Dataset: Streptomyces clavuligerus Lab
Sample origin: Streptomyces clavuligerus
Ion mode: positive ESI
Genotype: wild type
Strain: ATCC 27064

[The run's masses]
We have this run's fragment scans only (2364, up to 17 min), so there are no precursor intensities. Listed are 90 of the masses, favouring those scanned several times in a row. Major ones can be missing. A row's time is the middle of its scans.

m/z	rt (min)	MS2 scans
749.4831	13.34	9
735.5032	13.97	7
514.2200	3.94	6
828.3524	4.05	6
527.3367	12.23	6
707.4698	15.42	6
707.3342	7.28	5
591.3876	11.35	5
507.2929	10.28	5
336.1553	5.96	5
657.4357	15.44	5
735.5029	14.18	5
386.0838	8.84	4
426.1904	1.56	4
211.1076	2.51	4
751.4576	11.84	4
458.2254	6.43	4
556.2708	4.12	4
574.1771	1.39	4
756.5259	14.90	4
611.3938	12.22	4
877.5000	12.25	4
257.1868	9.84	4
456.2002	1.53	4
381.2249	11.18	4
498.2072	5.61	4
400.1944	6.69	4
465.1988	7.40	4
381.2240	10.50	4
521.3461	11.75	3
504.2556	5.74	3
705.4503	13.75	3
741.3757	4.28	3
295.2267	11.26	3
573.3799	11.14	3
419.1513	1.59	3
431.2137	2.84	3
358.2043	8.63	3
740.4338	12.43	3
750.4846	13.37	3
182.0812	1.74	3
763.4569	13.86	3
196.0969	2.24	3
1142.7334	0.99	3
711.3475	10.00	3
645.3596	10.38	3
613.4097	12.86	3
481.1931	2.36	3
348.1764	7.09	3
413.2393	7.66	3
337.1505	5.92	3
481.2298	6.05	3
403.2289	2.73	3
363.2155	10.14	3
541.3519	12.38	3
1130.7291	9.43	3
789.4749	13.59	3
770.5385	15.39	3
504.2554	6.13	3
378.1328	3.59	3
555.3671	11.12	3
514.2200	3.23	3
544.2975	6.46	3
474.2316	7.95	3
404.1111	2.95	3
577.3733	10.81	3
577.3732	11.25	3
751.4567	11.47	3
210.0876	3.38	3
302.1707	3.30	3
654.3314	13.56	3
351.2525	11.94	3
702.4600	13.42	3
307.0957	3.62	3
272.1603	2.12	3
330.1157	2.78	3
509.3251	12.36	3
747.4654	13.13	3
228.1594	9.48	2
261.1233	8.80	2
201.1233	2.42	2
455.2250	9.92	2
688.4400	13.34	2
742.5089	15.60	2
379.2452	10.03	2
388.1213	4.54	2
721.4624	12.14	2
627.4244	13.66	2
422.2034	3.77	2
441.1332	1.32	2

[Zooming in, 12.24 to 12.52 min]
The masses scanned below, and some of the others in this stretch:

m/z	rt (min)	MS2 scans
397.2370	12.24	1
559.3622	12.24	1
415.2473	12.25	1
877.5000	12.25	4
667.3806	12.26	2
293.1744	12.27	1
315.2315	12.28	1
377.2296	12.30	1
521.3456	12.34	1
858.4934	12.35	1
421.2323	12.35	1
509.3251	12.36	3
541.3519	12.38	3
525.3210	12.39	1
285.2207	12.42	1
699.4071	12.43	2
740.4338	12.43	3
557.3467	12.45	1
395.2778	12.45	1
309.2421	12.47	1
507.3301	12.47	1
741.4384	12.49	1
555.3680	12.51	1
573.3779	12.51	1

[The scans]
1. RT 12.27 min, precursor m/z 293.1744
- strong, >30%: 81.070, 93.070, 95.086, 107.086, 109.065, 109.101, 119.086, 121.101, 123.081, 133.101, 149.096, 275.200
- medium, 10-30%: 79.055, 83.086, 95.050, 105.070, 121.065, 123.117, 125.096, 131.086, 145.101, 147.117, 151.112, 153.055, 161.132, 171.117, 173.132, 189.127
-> The ion is C17H25O4+. Confidence 0.99.
Peaks:
- 189.127 C13H17O+
- 173.132 C13H17+
- 171.117 C13H15+
- 161.132 C12H17+
- 153.055 C8H9O3+
- 151.112 C10H15O+
- 149.096 C10H13O+
- 147.117 C11H15+
- 145.101 C11H13+
- 133.101 C10H13+
- 131.086 C10H11+
- 125.096 C8H13O+
- 123.117 C9H15+
- 123.081 C8H11O+
- 121.101 C9H13+
- 121.065 C8H9O+
- 119.086 C9H11+
- 109.101 C8H13+
- 109.065 C7H9O+
- 107.086 C8H11+
- 105.070 C8H9+
- 95.086 C7H11+
- 95.050 C6H7O+
- 93.070 C7H9+
- 83.086 C6H11+
- 81.070 C6H9+
- 79.055 C6H7+

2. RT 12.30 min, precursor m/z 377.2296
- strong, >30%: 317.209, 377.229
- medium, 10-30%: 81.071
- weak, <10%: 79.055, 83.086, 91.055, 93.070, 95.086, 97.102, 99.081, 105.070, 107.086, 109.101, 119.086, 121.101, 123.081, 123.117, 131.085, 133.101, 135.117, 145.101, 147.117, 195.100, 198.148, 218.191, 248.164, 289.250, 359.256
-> C20H34NaO5+; most likely C20H34O5 as [M+Na]+. No structure assigned. Confidence 0.96.
Peaks:
- 377.229 precursor
- 317.209 C18H30NaO3+
- 289.250 C18H34NaO+
- 195.100 C9H16NaO3+
- 147.117 C11H15+
- 145.101 C11H13+
- 135.117 C10H15+
- 133.101 C10H13+
- 131.085 C10H11+
- 123.117 C9H15+
- 123.081 C8H11O+
- 121.101 C9H13+
- 119.086 C9H11+
- 109.101 C8H13+
- 107.086 C8H11+
- 105.070 C8H9+
- 99.081 C6H11O+
- 97.102 C7H13+
- 95.086 C7H11+
- 93.070 C7H9+
- 91.055 C7H7+
- 83.086 C6H11+
- 81.071 C6H9+
- 79.055 C6H7+

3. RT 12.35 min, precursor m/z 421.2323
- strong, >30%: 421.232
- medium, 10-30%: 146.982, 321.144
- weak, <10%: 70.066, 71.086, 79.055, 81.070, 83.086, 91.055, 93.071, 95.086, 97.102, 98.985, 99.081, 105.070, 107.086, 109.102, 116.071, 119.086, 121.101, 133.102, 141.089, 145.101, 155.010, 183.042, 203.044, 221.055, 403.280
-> Fragments with one fitting formula: 121.101 C9H13+, 119.086 C9H11+, 116.071 C5H10NO2+, 109.102 C8H13+, 107.086 C8H11+, 105.070 C8H9+, 95.086 C7H11+, 79.055 C6H7+.

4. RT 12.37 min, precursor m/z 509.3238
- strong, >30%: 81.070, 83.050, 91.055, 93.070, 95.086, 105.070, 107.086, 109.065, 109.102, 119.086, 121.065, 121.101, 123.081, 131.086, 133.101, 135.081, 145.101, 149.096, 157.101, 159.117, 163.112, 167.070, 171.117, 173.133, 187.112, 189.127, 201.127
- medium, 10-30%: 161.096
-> Tentative composition C32H45O5+. Confidence 0.79.
Peaks:
- 201.127 C14H17O+
- 189.127 C13H17O+
- 187.112 C13H15O+
- 173.133 C13H17+
- 171.117 C13H15+
- 167.070 C9H11O3+
- 163.112 C11H15O+
- 161.096 C11H13O+
- 159.117 C12H15+
- 157.101 C12H13+
- 149.096 C10H13O+
- 145.101 C11H13+
- 135.081 C9H11O+
- 133.101 C10H13+
- 131.086 C10H11+
- 123.081 C8H11O+
- 121.101 C9H13+
- 121.065 C8H9O+
- 119.086 C9H11+
- 109.102 C8H13+
- 109.065 C7H9O+
- 107.086 C8H11+
- 105.070 C8H9+
- 95.086 C7H11+
- 93.070 C7H9+
- 91.055 C7H7+
- 83.050 C5H7O+
- 81.070 C6H9+

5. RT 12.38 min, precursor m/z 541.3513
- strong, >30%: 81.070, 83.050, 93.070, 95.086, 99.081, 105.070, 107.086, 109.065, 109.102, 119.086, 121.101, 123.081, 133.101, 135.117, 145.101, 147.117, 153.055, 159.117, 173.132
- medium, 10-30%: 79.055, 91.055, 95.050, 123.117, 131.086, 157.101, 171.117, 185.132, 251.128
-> The ion is C33H49O6+. Confidence 0.98.
Peaks:
- 251.128 C14H19O4+
- 185.132 C14H17+
- 173.132 C13H17+
- 171.117 C13H15+
- 159.117 C12H15+
- 157.101 C12H13+
- 153.055 C8H9O3+
- 147.117 C11H15+
- 145.101 C11H13+
- 135.117 C10H15+
- 133.101 C10H13+
- 131.086 C10H11+
- 123.117 C9H15+
- 123.081 C8H11O+
- 121.101 C9H13+
- 119.086 C9H11+
- 109.102 C8H13+
- 109.065 C7H9O+
- 107.086 C8H11+
- 105.070 C8H9+
- 99.081 C6H11O+
- 95.086 C7H11+
- 95.050 C6H7O+
- 93.070 C7H9+
- 91.055 C7H7+
- 83.050 C5H7O+
- 81.070 C6H9+
- 79.055 C6H7+

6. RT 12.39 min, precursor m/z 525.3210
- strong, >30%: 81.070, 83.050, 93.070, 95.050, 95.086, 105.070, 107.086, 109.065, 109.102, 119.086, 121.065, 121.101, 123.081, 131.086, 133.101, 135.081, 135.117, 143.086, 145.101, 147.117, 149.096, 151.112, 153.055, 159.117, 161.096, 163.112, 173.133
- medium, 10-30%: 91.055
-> Tentative composition C32H45O6+. Confidence 0.61.
Peaks:
- 173.133 C13H17+
- 163.112 C11H15O+
- 161.096 C11H13O+
- 159.117 C12H15+
- 153.055 C8H9O3+
- 151.112 C10H15O+
- 149.096 C10H13O+
- 147.117 C11H15+
- 145.101 C11H13+
- 143.086 C11H11+
- 135.117 C10H15+
- 135.081 C9H11O+
- 133.101 C10H13+
- 131.086 C10H11+
- 123.081 C8H11O+
- 121.101 C9H13+
- 121.065 C8H9O+
- 119.086 C9H11+
- 109.102 C8H13+
- 109.065 C7H9O+
- 107.086 C8H11+
- 105.070 C8H9+
- 95.086 C7H11+
- 95.050 C6H7O+
- 93.070 C7H9+
- 91.055 C7H7+
- 83.050 C5H7O+
- 81.070 C6H9+

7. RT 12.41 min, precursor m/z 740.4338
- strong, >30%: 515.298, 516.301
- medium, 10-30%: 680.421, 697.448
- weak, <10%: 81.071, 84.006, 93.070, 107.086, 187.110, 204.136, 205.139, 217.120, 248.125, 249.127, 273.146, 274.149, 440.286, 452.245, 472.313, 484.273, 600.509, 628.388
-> Tentative composition C40H63NNaO10+.

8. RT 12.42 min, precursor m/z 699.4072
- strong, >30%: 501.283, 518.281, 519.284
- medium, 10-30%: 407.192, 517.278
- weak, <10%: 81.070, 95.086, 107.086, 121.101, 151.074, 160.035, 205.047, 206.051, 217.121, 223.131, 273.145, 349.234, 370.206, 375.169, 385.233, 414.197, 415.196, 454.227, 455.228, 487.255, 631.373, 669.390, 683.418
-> C38H60NaO10+; most likely C38H60O10 as [M+Na]+. No structure assigned.

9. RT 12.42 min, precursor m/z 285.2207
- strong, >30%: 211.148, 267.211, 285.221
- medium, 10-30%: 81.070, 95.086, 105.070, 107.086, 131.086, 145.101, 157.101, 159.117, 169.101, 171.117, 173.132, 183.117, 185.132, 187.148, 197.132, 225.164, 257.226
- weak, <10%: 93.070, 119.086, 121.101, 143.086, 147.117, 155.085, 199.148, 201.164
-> Tentatively the lipid FA 20:5 (C20H30O2, [M+H-H2O]+). Confidence 0.67.
Peaks:
- 285.221 precursor
- 267.211 C20H27+
- 257.226 C19H29+
- 225.164 C17H21+
- 211.148 C16H19+
- 201.164 C15H21+
- 199.148 C15H19+
- 197.132 C15H17+
- 187.148 C14H19+
- 185.132 C14H17+
- 183.117 C14H15+
- 173.132 C13H17+
- 171.117 C13H15+
- 169.101 C13H13+
- 159.117 C12H15+
- 157.101 C12H13+
- 155.085 C12H11+
- 147.117 C11H15+
- 145.101 C11H13+
- 143.086 C11H11+
- 131.086 C10H11+
- 121.101 C9H13+
- 119.086 C9H11+
- 107.086 C8H11+
- 105.070 C8H9+
- 95.086 C7H11+
- 93.070 C7H9+
- 81.070 C6H9+

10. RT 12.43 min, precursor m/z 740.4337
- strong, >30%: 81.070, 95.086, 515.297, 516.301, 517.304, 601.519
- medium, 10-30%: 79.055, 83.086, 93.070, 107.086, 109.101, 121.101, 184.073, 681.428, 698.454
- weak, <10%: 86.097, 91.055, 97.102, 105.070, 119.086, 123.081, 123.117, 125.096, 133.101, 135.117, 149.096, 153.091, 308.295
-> Tentative composition C40H63NNaO10+. Another ion of the same compound would help confirm this. Confidence 0.90.
Peaks:
- 517.304 C29H43NO7+•
- 515.297 C28H44NaO7+
- 149.096 C10H13O+
- 135.117 C10H15+
- 125.096 C8H13O+
- 123.117 C9H15+
- 123.081 C8H11O+
- 121.101 C9H13+
- 119.086 C9H11+
- 109.101 C8H13+
- 107.086 C8H11+
- 105.070 C8H9+
- 97.102 C7H13+
- 95.086 C7H11+
- 93.070 C7H9+
- 91.055 C7H7+
- 83.086 C6H11+
- 81.070 C6H9+
- 79.055 C6H7+

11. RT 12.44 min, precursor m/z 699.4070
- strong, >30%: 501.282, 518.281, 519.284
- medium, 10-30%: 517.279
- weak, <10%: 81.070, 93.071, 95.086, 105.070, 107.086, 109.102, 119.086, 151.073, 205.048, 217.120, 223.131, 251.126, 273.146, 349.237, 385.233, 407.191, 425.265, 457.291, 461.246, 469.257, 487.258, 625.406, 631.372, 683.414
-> C38H60NaO10+; most likely C38H60O10 as [M+Na]+. No structure assigned. Confidence 0.86.
Peaks:
- 517.279 C27H42NaO8+
- 501.282 C27H42NaO7+
- 407.191 C18H31O10+

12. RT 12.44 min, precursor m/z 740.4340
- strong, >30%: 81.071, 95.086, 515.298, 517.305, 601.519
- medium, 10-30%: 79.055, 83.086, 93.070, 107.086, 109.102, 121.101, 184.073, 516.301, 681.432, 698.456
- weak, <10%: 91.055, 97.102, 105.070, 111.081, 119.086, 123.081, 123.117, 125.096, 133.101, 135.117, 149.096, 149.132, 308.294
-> Tentative composition C40H63NNaO10+. Another ion of the same compound would help confirm this. Confidence 0.88.
Peaks:
- 517.305 C29H43NO7+•
- 515.298 C28H44NaO7+
- 149.132 C11H17+
- 149.096 C10H13O+
- 135.117 C10H15+
- 133.101 C10H13+
- 125.096 C8H13O+
- 123.117 C9H15+
- 121.101 C9H13+
- 119.086 C9H11+
- 109.102 C8H13+
- 107.086 C8H11+
- 105.070 C8H9+
- 97.102 C7H13+
- 95.086 C7H11+
- 93.070 C7H9+
- 91.055 C7H7+
- 83.086 C6H11+
- 81.071 C6H9+
- 79.055 C6H7+

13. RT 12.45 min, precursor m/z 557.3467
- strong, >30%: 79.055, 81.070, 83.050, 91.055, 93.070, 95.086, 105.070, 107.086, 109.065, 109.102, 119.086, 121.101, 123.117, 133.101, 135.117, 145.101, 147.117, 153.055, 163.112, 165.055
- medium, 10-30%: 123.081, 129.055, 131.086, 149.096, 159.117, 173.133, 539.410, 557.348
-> C33H49O7+; most likely C33H48O7 as [M+H]+. No structure assigned. This scan alone may not settle the call. Confidence 0.75.
Peaks:
- 557.348 precursor
- 173.133 C13H17+
- 165.055 C9H9O3+
- 163.112 C11H15O+
- 159.117 C12H15+
- 153.055 C8H9O3+
- 149.096 C10H13O+
- 147.117 C11H15+
- 145.101 C11H13+
- 135.117 C10H15+
- 133.101 C10H13+
- 131.086 C10H11+
- 129.055 C6H9O3+
- 123.117 C9H15+
- 123.081 C8H11O+
- 121.101 C9H13+
- 119.086 C9H11+
- 109.102 C8H13+
- 109.065 C7H9O+
- 107.086 C8H11+
- 105.070 C8H9+
- 95.086 C7H11+
- 93.070 C7H9+
- 91.055 C7H7+
- 83.050 C5H7O+
- 81.070 C6H9+
- 79.055 C6H7+

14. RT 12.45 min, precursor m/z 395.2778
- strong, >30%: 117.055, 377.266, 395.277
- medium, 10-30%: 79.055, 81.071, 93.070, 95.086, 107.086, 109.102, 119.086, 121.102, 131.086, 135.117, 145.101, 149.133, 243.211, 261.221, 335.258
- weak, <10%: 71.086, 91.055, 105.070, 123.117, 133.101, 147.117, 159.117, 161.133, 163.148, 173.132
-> C23H39O5+; most likely C23H38O5 as [M+H]+. No structure assigned. Confidence 0.90. Class: Glycerolipids.
Peaks:
- 395.277 precursor
- 335.258 C21H35O3+
- 261.221 C18H29O+
- 243.211 C18H27+
- 173.132 C13H17+
- 163.148 C12H19+
- 161.133 C12H17+
- 159.117 C12H15+
- 149.133 C11H17+
- 147.117 C11H15+
- 145.101 C11H13+
- 135.117 C10H15+
- 133.101 C10H13+
- 131.086 C10H11+
- 123.117 C9H15+
- 121.102 C9H13+
- 119.086 C9H11+
- 117.055 C5H9O3+
- 109.102 C8H13+
- 107.086 C8H11+
- 105.070 C8H9+
- 95.086 C7H11+
- 93.070 C7H9+
- 91.055 C7H7+
- 81.071 C6H9+
- 79.055 C6H7+
- 71.086 C5H11+

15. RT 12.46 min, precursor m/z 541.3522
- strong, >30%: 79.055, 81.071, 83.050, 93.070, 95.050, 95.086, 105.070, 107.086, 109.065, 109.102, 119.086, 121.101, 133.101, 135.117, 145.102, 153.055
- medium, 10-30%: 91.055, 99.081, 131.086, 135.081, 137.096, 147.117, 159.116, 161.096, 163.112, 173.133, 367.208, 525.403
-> C33H49O6+; most likely C33H48O6 as [M+H]+. No structure assigned. Confidence 0.72.
Chance of each structure for C33H48O6 [M+H]+:
- Leptomycin, CCC(C=CC1OC(=O)C=CC1C)=CC(C)CC=CC(C)=CC(C)C(=O)C(C)C(O)C(C)CC(C)=CC(=O)O 0.19
- something else 0.81
Peaks:
- 173.133 C13H17+
- 163.112 C11H15O+
- 161.096 C11H13O+
- 159.116 C12H15+
- 153.055 C8H9O3+
- 147.117 C11H15+
- 145.102 C11H13+
- 137.096 C9H13O+
- 135.117 C10H15+
- 135.081 C9H11O+
- 133.101 C10H13+
- 131.086 C10H11+
- 121.101 C9H13+
- 119.086 C9H11+
- 109.102 C8H13+
- 109.065 C7H9O+
- 107.086 C8H11+
- 105.070 C8H9+
- 99.081 C6H11O+
- 95.086 C7H11+
- 95.050 C6H7O+
- 93.070 C7H9+
- 91.055 C7H7+
- 83.050 C5H7O+
- 81.071 C6H9+
- 79.055 C6H7+

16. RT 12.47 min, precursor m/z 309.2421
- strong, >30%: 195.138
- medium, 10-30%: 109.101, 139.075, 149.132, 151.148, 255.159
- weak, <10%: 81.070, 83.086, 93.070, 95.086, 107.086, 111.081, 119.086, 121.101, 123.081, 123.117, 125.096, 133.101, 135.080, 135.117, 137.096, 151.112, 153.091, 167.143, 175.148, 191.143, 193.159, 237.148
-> The ion is C19H33O3+. Confidence 0.93.
Peaks:
- 195.138 C12H19O2+
- 167.143 C11H19O+
- 151.148 C11H19+
- 149.132 C11H17+
- 139.075 C8H11O2+
- 137.096 C9H13O+
- 135.080 C9H11O+
- 125.096 C8H13O+
- 111.081 C7H11O+
- 109.101 C8H13+
- 107.086 C8H11+
- 95.086 C7H11+

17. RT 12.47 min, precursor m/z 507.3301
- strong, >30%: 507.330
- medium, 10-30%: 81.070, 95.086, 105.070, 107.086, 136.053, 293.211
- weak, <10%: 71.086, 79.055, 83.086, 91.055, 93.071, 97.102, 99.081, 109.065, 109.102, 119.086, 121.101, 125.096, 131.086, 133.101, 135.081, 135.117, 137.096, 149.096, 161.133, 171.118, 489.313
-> Fragments with one fitting formula: 161.133 C12H17+, 149.096 C10H13O+, 137.096 C9H13O+, 135.117 C10H15+, 135.081 C9H11O+, 133.101 C10H13+, 131.086 C10H11+, 125.096 C8H13O+, 121.101 C9H13+, 119.086 C9H11+, 109.102 C8H13+, 109.065 C7H9O+, 107.086 C8H11+, 105.070 C8H9+, 99.081 C6H11O+, 97.102 C7H13+, 95.086 C7H11+, 91.055 C7H7+, 83.086 C6H11+. Often a marker: 91.055 (benzyl or tropylium); isomers are possible. Tentative formulas, best first: C29H47O7+ 0.11.

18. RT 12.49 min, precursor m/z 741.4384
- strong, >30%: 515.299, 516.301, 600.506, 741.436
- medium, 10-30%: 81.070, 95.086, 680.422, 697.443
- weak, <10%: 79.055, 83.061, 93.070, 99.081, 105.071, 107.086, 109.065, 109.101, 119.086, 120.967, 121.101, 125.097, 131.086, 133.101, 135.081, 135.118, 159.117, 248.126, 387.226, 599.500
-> Fragments with one fitting formula: 109.101 C8H13+, 107.086 C8H11+, 95.086 C7H11+, 93.070 C7H9+, 83.061 C4H7N2+.

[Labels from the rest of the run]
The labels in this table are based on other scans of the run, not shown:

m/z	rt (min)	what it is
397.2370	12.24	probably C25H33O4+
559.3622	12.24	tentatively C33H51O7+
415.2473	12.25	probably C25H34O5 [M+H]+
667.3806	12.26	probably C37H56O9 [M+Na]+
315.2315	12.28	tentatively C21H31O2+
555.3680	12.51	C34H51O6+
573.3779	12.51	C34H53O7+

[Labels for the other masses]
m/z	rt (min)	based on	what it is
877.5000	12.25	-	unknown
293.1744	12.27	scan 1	C17H25O4+
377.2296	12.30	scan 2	probably C20H34O5 [M+Na]+
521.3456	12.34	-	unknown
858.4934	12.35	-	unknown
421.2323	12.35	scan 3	unknown
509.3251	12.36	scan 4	tentatively C32H45O5+
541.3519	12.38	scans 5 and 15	probably C33H48O6 [M+H]+
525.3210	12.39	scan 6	tentatively C32H45O6+
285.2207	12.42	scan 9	tentatively FA 20:5, C20H30O2 [M+H-H2O]+
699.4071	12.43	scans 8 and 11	probably C38H60O10 [M+Na]+
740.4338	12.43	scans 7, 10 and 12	tentatively C40H63NNaO10+
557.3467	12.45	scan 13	probably C33H48O7 [M+H]+
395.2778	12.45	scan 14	probably C23H38O5 [M+H]+
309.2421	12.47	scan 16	C19H33O3+
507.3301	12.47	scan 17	unknown
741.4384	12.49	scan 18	unknown